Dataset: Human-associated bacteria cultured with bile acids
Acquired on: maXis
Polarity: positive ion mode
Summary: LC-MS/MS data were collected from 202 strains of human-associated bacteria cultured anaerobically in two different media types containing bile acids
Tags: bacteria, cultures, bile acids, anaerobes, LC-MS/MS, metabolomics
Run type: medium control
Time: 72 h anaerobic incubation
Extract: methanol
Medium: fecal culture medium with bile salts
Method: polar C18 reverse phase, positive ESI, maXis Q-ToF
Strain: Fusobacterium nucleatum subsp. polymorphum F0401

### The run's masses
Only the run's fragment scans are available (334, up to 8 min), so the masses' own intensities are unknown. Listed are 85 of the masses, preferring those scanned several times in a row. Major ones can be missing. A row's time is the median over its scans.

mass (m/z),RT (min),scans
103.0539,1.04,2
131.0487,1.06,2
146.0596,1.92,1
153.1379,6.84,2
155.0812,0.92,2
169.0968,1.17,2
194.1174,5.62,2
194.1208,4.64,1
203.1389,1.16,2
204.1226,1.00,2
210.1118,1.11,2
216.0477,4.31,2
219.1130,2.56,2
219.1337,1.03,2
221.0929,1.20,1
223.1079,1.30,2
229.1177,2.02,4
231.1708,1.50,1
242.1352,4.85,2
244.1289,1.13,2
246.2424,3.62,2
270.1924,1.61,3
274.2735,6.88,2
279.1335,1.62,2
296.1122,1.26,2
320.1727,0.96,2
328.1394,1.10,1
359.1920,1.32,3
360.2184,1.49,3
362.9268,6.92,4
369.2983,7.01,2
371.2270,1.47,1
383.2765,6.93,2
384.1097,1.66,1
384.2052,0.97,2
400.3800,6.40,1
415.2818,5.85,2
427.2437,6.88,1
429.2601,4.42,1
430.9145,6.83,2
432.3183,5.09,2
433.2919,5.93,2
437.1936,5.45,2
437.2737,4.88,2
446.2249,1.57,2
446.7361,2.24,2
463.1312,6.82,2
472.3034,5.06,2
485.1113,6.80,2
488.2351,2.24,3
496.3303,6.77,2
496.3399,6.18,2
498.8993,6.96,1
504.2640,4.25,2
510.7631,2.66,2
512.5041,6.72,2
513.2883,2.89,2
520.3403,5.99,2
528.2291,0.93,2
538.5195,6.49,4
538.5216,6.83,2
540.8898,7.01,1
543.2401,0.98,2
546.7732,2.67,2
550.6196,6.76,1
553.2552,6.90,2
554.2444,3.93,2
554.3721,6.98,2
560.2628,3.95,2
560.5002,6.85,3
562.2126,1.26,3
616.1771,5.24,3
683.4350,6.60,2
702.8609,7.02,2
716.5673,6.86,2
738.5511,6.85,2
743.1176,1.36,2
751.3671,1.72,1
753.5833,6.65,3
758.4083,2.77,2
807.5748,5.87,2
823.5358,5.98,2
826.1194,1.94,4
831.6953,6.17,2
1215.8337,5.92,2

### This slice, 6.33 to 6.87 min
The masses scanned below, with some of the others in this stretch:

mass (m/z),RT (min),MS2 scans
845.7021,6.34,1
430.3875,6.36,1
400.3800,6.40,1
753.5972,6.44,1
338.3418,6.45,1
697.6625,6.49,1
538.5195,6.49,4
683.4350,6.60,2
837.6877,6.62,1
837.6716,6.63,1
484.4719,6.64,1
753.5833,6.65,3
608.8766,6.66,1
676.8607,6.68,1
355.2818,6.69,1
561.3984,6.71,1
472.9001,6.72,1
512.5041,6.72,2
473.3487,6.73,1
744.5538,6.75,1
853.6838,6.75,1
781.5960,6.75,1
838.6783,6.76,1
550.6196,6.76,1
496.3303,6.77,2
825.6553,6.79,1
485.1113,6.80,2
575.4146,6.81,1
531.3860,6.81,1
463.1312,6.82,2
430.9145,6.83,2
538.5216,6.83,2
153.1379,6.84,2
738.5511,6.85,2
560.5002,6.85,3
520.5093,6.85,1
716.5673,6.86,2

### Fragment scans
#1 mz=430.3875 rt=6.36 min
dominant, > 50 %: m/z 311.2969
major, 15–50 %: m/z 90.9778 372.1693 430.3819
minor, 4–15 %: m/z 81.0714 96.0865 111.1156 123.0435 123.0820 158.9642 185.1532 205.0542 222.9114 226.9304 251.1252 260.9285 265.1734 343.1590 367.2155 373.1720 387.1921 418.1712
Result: Ion formula probably C25H52NO4+. A better scan would help confirm this. Much of the strong signal is not assigned to this ion.

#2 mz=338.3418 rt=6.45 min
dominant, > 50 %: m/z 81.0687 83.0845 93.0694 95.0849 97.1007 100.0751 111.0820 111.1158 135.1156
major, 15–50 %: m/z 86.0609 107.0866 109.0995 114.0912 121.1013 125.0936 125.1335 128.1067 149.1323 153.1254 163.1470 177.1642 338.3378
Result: Ion formula C22H44NO+; adduct and structure open. A better scan would help confirm this.

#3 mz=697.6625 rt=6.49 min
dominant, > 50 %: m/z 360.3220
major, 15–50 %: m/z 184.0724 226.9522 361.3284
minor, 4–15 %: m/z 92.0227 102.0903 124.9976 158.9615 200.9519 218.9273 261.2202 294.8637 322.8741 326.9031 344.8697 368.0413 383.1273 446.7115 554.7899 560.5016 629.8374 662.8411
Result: Reads as inorganic or metal-containing ion. Estimated probability 0.65.

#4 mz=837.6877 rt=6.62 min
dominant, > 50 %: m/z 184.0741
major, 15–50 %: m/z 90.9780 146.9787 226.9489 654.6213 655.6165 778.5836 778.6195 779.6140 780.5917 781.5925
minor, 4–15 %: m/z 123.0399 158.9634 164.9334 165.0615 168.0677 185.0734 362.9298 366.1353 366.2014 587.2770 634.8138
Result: Ion formula probably C47H95N2NaO6P+. A better scan would help confirm this.

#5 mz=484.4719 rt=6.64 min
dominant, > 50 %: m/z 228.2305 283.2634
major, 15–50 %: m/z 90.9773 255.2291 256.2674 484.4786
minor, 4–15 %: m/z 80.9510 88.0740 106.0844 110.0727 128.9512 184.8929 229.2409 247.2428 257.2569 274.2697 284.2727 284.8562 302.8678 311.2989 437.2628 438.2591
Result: Ion formula probably C30H62NO3+. A better scan would help confirm this.

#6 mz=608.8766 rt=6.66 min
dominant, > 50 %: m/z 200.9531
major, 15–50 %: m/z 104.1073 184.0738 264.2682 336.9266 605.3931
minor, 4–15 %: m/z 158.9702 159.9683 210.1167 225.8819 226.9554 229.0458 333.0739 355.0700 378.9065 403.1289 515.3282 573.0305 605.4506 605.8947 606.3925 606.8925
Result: Reads as inorganic or metal-containing ion. A better scan would help confirm this. Estimated probability 0.77.

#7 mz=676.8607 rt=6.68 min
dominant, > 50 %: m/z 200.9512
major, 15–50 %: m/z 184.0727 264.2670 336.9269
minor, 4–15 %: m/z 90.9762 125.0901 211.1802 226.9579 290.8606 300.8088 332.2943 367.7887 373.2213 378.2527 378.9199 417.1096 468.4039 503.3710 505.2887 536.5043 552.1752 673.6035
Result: Reads as inorganic or metal-containing ion. A better scan would help confirm this. Estimated probability 0.78.

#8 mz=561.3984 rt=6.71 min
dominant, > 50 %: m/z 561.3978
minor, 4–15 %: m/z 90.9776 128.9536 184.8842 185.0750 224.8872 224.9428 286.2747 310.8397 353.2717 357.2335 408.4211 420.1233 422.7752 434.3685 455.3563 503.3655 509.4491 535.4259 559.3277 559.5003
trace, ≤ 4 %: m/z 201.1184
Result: Ion formula probably C28H58NaO9+. A better scan would help confirm this.

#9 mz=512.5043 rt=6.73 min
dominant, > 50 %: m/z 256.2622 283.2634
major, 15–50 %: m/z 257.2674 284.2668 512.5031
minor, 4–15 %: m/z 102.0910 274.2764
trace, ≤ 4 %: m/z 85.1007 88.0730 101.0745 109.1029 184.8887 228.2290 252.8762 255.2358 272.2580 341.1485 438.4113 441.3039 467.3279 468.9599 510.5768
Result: Ion formula C32H66NO3+; adduct and structure open. A better scan would help confirm this. Estimated probability 0.94.
Annotated peaks:
  512.5031 C32H66NO3+ (precursor)
  283.2634 C18H35O2+
  256.2622 C16H34NO+
  102.0910 C5H12NO+

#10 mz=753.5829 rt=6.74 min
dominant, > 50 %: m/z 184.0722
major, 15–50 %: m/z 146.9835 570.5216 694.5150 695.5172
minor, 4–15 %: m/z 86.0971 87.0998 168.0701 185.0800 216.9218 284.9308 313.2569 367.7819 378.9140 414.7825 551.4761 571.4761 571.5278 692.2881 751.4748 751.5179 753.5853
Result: Ion formula probably C41H83N2NaO6P+. Estimated probability 0.81.
Annotated peaks:
  753.5853 C41H83N2NaO6P+ (precursor)
  694.5150 C38H74NNaO6P+ (C3H9N lost)
  146.9835 C4H4O4P+
  86.0971 C5H12N+

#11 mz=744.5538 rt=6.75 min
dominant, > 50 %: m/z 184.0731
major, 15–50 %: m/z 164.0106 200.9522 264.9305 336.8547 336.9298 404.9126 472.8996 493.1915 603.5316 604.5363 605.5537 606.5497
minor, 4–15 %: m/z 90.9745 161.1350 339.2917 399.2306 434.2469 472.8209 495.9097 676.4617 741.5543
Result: Ion formula probably C41H79NO8P+.

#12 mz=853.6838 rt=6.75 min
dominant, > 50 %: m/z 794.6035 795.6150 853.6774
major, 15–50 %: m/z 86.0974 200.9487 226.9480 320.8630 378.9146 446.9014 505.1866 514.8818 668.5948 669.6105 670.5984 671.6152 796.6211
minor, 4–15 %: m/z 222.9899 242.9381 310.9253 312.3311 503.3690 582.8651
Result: Ion formula probably C49H94N2O7P+. A better scan would help confirm this.

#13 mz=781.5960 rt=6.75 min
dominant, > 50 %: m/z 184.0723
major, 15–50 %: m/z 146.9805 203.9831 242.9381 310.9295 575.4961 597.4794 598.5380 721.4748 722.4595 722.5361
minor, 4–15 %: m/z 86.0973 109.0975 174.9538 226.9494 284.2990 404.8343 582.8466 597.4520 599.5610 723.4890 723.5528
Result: Low-mass fragments fit 86.0973 C5H12N+.

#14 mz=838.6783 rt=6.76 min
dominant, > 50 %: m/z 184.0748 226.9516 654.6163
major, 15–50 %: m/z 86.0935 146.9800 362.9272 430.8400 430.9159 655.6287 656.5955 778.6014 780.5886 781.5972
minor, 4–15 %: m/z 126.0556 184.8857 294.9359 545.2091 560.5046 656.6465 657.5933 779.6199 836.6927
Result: Ion formula probably C46H94N3NaO6P+. This ion alone may not settle the call.

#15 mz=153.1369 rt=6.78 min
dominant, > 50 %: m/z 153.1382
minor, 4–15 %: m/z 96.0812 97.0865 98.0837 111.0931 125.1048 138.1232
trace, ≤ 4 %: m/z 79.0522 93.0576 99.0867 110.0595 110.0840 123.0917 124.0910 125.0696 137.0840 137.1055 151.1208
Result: Precursor loses C2H4 to 125.1048. Low-mass fragments fit 123.0917 C7H11N2+.

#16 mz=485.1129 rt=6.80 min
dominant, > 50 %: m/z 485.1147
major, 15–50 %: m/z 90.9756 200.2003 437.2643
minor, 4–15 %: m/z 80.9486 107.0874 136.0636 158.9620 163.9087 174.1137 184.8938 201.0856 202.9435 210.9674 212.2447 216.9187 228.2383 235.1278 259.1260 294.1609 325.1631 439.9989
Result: Ion formula probably C23H21F3N2NaO3S+. This ion alone may not settle the call.

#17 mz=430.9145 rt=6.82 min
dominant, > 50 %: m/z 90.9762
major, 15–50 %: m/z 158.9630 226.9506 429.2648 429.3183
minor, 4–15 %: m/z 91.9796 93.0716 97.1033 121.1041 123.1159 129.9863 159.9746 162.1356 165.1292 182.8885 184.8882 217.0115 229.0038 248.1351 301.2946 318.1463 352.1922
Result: Reads as salt cluster ion. A better scan would help confirm this. Estimated probability 0.78.

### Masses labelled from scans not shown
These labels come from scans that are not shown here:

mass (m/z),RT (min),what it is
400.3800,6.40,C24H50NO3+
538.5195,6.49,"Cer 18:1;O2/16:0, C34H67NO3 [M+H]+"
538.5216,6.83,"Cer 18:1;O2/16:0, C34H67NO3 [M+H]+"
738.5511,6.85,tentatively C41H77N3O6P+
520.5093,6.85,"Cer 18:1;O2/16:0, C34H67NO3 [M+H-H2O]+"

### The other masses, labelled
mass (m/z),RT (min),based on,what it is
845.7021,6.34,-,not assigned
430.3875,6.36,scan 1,tentatively C25H52NO4+ (the spectrum may be mixed)
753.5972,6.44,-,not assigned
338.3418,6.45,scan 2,probably C22H44NO+
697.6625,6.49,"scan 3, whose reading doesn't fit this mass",not assigned
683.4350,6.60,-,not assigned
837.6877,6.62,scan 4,tentatively C47H95N2NaO6P+
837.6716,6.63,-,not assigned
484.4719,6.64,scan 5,tentatively C30H62NO3+
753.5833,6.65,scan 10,tentatively C41H83N2NaO6P+
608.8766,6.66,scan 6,probably an inorganic or metal-containing ion
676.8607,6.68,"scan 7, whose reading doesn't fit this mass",not assigned
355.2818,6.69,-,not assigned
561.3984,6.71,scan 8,tentatively C28H58NaO9+
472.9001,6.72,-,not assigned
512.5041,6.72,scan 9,probably C32H66NO3+
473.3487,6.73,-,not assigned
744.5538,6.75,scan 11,tentatively C41H79NO8P+
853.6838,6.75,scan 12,tentatively C49H94N2O7P+
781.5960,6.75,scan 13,not assigned
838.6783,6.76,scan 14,tentatively C46H94N3NaO6P+
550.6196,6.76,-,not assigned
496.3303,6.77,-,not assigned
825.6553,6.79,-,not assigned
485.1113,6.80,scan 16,tentatively C23H21F3N2NaO3S+
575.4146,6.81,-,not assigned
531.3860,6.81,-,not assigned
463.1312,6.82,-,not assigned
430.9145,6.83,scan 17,probably a salt cluster ion
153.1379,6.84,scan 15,not assigned
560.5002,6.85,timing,probably [M+Na]+ of the molecule that gives 538.5216 (Cer 18:1;O2/16:0)
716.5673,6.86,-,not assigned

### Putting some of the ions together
- At 6.83 min, 2 masses probably come from one molecule, Cer 18:1;O2/16:0 (C34H67NO3): 538.5216 [M+H]+ and 560.5002 [M+Na]+.